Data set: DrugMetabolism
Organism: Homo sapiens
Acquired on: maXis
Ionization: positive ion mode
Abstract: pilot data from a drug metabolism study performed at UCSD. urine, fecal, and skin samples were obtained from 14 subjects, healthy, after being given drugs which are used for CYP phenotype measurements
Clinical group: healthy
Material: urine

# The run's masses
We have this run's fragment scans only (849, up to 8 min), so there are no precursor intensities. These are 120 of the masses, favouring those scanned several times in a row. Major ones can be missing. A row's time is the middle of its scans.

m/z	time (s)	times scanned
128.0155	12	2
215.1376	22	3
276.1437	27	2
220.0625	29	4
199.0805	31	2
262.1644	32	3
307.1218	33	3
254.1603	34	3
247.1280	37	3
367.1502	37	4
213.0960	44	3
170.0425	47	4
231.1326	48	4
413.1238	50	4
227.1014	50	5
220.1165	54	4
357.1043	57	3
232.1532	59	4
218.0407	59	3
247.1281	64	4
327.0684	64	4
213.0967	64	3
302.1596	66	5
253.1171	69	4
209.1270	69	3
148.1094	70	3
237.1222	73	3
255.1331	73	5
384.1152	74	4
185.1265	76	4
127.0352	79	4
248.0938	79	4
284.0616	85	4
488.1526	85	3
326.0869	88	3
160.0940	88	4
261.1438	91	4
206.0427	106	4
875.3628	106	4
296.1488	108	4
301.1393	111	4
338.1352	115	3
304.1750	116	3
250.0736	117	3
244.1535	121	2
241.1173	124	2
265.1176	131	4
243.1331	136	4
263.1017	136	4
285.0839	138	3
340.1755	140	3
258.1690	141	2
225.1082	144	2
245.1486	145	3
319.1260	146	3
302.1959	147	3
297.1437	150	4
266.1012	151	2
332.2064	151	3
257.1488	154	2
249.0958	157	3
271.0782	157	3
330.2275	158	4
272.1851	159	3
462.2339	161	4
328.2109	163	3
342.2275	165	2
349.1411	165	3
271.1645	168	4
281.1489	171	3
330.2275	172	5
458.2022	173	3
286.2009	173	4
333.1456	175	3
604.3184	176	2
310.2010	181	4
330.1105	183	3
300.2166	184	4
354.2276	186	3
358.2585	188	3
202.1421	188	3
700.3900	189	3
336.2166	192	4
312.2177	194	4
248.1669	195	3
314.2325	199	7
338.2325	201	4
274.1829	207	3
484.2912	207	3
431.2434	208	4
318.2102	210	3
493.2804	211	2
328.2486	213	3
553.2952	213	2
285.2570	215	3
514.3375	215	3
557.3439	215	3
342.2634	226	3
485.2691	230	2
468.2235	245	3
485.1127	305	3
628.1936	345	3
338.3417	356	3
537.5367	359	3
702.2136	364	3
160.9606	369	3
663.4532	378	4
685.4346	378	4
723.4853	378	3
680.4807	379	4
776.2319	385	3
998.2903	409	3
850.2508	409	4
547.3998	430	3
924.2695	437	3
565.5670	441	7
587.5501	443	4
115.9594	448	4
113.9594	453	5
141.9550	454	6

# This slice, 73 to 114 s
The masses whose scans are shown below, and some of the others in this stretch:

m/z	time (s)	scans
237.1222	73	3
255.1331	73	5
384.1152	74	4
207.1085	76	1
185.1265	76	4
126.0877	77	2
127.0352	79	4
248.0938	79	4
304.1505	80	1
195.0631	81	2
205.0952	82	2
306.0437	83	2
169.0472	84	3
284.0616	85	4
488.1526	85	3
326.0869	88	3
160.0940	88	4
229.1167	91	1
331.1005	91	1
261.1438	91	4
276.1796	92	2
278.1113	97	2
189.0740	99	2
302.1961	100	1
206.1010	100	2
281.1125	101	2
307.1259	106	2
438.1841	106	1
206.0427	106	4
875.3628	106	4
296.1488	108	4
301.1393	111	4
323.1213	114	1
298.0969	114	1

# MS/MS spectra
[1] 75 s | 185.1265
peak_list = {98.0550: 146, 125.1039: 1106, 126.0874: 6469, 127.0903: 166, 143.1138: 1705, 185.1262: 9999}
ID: Best ion formula, uncertain: C9H17N2O2+. This scan alone may not settle the call.

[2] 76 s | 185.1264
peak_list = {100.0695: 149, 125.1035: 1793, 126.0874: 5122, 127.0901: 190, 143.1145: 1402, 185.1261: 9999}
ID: Best ion formula, uncertain: C9H17N2O2+. This scan alone may not settle the call.

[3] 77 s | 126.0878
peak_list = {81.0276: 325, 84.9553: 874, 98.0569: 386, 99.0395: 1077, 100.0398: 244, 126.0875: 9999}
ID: Precursor loses C2H4 to 98.0569. No confident formula. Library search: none.

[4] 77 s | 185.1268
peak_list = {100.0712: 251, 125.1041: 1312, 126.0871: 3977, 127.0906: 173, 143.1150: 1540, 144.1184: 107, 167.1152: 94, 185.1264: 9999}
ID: The ion is C9H17N2O2+. This scan alone may not settle the call.

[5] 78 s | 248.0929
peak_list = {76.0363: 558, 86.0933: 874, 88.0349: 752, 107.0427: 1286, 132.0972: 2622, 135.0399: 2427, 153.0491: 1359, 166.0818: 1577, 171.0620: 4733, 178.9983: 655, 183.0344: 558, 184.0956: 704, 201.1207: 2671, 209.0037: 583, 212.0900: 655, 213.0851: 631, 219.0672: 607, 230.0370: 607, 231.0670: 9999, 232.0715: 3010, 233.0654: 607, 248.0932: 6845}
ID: Best ion formula, uncertain: C10H18NO4S+. This scan alone may not settle the call.

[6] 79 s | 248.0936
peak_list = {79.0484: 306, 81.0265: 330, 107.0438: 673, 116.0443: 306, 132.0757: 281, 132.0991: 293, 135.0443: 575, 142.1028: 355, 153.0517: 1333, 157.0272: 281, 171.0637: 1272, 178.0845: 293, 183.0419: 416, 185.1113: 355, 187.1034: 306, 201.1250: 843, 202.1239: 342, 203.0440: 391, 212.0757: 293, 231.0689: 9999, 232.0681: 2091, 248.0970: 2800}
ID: Best ion formula, uncertain: C10H18NO4S+. This scan alone may not settle the call. Estimated probability 0.80.
Fragment ions: 248.0970: C10H18NO4S+ precursor; 231.0689: C10H15O4S+ (NH3 lost); 171.0637: C8H11O4+ (C2H7NS lost); 135.0443: C8H7O2+

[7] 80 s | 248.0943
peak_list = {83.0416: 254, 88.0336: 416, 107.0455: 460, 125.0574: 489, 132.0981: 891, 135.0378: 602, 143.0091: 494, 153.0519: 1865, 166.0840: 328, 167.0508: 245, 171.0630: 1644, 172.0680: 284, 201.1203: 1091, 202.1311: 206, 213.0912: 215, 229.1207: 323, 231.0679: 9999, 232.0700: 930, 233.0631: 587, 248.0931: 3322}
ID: Best ion formula, uncertain: C10H18NO4S+. This scan alone may not settle the call. Estimated probability 0.82.
Fragment ions: 248.0931: C10H18NO4S+ precursor; 231.0679: C10H15O4S+ (NH3 lost); 171.0630: C8H11O4+ (C2H7NS lost); 125.0574: C7H9O2+

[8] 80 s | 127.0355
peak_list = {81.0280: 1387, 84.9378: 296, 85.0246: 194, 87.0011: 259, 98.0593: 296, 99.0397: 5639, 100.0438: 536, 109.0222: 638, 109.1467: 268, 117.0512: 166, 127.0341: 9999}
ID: Precursor loses CO to 99.0397. Ranked ion formulas (unconfirmed): C4H8NaO3+, score 0.09. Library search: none.

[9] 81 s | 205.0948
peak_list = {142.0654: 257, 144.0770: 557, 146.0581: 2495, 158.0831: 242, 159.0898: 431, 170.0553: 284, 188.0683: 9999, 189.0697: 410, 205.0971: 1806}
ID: Likely Tryptophan, NC(Cc1c[nH]c2ccccc12)C(=O)O (C11H12N2O2, [M+H]+). Estimated probability 0.82. Likely class: Indoles and derivatives.
Candidates for C11H12N2O2 [M+H]+, with the chance of each: Tryptophan, NC(Cc1c[nH]c2ccccc12)C(=O)O: 0.82; none of these: 0.18
Fragment ions: 205.0971: C11H13N2O2+ precursor; 188.0683: C11H10NO2+ (NH3 lost); 159.0898: C10H11N2+ tryptophan immonium; 146.0581: C9H8NO+ (C2H5NO lost)

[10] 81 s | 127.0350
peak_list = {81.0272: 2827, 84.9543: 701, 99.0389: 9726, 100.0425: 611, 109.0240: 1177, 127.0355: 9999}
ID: Precursor loses H2O to 109.0240, CO to 99.0389. No confident formula. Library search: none.

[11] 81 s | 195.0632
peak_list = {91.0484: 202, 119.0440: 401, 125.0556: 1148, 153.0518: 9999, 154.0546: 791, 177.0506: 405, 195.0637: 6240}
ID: Best ion formula, uncertain: C10H11O4+. This scan alone may not settle the call. Some main peaks are unassigned, so the spectrum may be mixed.

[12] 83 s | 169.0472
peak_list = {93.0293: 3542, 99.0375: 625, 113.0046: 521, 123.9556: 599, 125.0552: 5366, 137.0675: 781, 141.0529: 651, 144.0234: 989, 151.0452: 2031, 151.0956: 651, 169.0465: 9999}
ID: Best ion formula, uncertain: C6H10NaO4+. Estimated probability 0.75.
Candidates for C6H10O4 [M+Na]+, with the chance of each: Isosorbide, OC1COC2C(O)COC12: 0.20; none of these: 0.80
Fragment ions: 169.0465: C6H10NaO4+ precursor; 141.0529: C5H10NaO3+ (CO lost); 125.0552: C5H10NaO2+ (CO2 lost); 93.0293: C4H6NaO+ (C2H4O3 lost)

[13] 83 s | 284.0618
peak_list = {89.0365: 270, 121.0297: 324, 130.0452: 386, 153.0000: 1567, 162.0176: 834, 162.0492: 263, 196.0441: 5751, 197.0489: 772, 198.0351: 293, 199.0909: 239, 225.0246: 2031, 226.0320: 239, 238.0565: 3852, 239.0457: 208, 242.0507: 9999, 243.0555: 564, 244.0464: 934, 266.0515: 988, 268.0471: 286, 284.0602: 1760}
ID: Tentatively 2-acetamido-3-(2-ethylsulfonylethylsulfanyl)propanoic acid, CCS(=O)(=O)CCSCC(NC(C)=O)C(=O)O (C9H17NO5S2, [M+H]+). Estimated probability 0.50. Likely class: Carboxylic acids and derivatives.
Candidates for C9H17NO5S2 [M+H]+, with the chance of each: 2-acetamido-3-(2-ethylsulfonylethylsulfanyl)propanoic acid, CCS(=O)(=O)CCSCC(NC(C)=O)C(=O)O: 0.50; CC(=O)NC(CSCCCS(C)(=O)=O)C(=O)O (in silico): 0.03; none of these: 0.47
Fragment ions: 284.0602: C9H18NO5S2+ precursor; 266.0515: C9H16NO4S2+ (H2O lost); 242.0507: C7H16NO4S2+ (C2H2O lost); 238.0565: C8H16NO3S2+ (CH2O2 lost); 225.0246: C7H13O4S2+ (C2H5NO lost); 196.0441: C6H14NO2S2+ (C3H4O3 lost); 153.0000: C7H5O2S+

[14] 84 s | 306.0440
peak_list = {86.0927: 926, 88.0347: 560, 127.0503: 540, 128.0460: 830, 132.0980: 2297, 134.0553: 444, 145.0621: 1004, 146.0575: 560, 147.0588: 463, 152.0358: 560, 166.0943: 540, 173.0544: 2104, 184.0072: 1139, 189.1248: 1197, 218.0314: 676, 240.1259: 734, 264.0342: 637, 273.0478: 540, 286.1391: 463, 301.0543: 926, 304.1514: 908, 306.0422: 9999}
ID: Comes out with scan 13, and the two masses fit one molecule, C9H17NO5S2, as [M+H]+ there and [M+Na]+ here. So this ion is probably C9H17NNaO5S2+.

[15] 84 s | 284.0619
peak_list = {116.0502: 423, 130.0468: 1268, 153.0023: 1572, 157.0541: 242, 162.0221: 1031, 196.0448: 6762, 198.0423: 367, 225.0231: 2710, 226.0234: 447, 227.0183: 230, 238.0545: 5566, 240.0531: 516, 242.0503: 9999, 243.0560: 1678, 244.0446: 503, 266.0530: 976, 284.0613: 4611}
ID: Tentatively 2-acetamido-3-(2-ethylsulfonylethylsulfanyl)propanoic acid, CCS(=O)(=O)CCSCC(NC(C)=O)C(=O)O (C9H17NO5S2, [M+H]+). Estimated probability 0.51. Likely class: Carboxylic acids and derivatives.
Candidates for C9H17NO5S2 [M+H]+, with the chance of each: 2-acetamido-3-(2-ethylsulfonylethylsulfanyl)propanoic acid, CCS(=O)(=O)CCSCC(NC(C)=O)C(=O)O: 0.51; CC(=O)NC(CSCCCS(C)(=O)=O)C(=O)O (in silico): 0.03; none of these: 0.46
Fragment ions: 284.0613: C9H18NO5S2+ precursor; 266.0530: C9H16NO4S2+ (H2O lost); 242.0503: C7H16NO4S2+ (C2H2O lost); 238.0545: C8H16NO3S2+ (CH2O2 lost); 225.0231: C7H13O4S2+ (C2H5NO lost); 196.0448: C6H14NO2S2+ (C3H4O3 lost); 162.0221: C5H8NO3S+; 153.0023: C4H9O2S2+; 116.0502: C8H6N+

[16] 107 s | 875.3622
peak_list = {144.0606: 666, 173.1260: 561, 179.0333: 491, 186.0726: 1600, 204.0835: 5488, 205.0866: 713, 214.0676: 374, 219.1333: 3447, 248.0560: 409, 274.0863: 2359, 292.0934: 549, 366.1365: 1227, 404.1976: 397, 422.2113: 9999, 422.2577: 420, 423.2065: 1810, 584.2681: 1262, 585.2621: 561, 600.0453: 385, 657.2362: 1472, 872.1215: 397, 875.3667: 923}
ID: Best ion formula, uncertain: C34H59N4O22+. Estimated probability 0.58.
Fragment ions: 875.3667: C34H59N4O22+ precursor; 422.2577: C29H32N3+; 248.0560: C12H10NO5+; 219.1333: C9H19N2O4+; 186.0726: C3H12N3O6+; 173.1260: C8H17N2O2+

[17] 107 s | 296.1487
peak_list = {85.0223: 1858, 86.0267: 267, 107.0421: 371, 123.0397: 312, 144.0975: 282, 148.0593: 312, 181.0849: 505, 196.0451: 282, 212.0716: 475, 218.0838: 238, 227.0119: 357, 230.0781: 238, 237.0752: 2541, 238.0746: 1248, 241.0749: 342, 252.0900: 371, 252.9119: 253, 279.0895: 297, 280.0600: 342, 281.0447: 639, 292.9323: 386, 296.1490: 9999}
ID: Best ion formula, uncertain: C15H22NO5+. This scan alone may not settle the call.

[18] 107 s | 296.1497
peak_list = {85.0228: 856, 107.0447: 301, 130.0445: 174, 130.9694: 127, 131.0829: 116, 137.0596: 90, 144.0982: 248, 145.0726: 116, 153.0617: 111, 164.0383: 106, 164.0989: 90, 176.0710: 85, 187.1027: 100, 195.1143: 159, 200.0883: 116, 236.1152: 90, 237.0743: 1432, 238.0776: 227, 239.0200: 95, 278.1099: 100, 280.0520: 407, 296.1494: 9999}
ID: Best ion formula, uncertain: C15H22NO5+. This scan alone may not settle the call.

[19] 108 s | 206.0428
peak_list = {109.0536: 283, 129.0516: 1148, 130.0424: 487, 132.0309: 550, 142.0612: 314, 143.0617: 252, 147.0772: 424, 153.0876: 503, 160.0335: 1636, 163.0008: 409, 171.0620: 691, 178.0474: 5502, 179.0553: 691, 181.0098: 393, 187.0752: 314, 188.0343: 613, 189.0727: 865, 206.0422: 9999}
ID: C10H8NO4+; most likely C10H7NO4 as [M+H]+. No structure assigned. This scan alone may not settle the call. Estimated probability 0.83.
Candidates for C10H7NO4 [M+H]+, with the chance of each: 6-hydroxykynurenic acid, O=C(O)c1cc(=O)c2cc(O)ccc2[nH]1: 0.28; none of these: 0.72
Fragment ions: 206.0422: C10H8NO4+ precursor; 188.0343: C10H6NO3+ (H2O lost); 178.0474: C9H8NO3+ (CO lost)

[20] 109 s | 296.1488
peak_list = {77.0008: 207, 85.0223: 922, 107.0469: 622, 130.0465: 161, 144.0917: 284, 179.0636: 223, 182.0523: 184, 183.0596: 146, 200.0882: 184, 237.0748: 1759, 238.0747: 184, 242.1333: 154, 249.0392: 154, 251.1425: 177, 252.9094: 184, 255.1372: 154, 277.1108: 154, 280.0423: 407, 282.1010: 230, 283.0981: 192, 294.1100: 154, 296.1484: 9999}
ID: Best ion formula, uncertain: C15H22NO5+. This scan alone may not settle the call.

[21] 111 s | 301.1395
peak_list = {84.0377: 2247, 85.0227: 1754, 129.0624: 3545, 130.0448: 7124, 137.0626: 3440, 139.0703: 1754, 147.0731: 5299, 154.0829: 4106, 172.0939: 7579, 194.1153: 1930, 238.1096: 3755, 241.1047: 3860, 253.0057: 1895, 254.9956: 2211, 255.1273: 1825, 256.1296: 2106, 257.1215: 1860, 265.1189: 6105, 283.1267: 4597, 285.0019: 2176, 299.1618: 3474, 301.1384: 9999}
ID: Precursor loses H2O to 283.1267, 2 H2O to 265.1189. No confident formula. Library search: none.

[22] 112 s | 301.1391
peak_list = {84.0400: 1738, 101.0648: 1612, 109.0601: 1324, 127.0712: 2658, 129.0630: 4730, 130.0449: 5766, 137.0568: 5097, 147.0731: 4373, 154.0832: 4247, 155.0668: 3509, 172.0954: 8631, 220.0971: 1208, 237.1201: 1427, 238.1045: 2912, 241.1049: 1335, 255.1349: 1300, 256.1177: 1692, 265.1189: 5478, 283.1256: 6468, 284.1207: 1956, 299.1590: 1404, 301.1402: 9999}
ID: Precursor loses H2O to 283.1256, 2 H2O to 265.1189, CH3NO to 256.1177, C5H7NO3 to 172.0954. No confident formula. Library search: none.

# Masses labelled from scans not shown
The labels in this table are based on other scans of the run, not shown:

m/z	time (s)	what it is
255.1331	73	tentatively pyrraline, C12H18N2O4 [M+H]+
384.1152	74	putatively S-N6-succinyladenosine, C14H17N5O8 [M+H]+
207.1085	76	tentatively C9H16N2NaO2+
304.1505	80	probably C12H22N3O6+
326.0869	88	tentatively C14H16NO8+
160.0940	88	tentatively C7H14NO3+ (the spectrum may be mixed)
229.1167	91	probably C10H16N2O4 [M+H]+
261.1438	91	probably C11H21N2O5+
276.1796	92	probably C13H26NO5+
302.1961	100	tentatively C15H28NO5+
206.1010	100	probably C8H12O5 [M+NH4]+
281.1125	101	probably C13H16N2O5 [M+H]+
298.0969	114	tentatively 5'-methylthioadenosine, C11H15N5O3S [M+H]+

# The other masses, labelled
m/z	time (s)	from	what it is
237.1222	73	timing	probably [M+H-H2O]+ of the molecule that gives 255.1331 (tentatively pyrraline)
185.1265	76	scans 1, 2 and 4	tentatively C9H17N2O2+
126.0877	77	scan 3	unknown
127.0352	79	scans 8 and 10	unknown
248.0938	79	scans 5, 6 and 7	tentatively C10H18NO4S+
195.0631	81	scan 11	tentatively C10H11O4+ (the spectrum may be mixed)
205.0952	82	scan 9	likely Tryptophan, C11H12N2O2 [M+H]+
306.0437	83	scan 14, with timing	probably [M+Na]+ of the molecule that gives 284.0616 (C9H17NO5S2)
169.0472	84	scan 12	tentatively C6H10NaO4+
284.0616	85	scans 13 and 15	tentatively 2-acetamido-3-(2-ethylsulfonylethylsulfanyl)propanoic acid, C9H17NO5S2 [M+H]+
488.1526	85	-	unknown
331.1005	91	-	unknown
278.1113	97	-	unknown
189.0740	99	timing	probably [M+H]+ of the molecule that gives 206.1010 (C8H12O5)
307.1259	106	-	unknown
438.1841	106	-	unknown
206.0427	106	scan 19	probably C10H7NO4 [M+H]+
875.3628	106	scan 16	tentatively C34H59N4O22+
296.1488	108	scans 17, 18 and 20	tentatively C15H22NO5+
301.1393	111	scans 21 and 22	unknown
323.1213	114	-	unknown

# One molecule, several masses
- At 73 s, 2 masses probably come from one molecule, tentatively pyrraline (C12H18N2O4): 255.1331 [M+H]+ and 237.1222 [M+H-H2O]+.
- At 85 s, 2 masses probably come from one molecule, tentatively 2-acetamido-3-(2-ethylsulfonylethylsulfanyl)propanoic acid (C9H17NO5S2): 284.0616 [M+H]+ and 306.0437 [M+Na]+.
- At 100 s, 2 masses probably come from one molecule, C8H12O5: 206.1010 [M+NH4]+ and 189.0740 [M+H]+.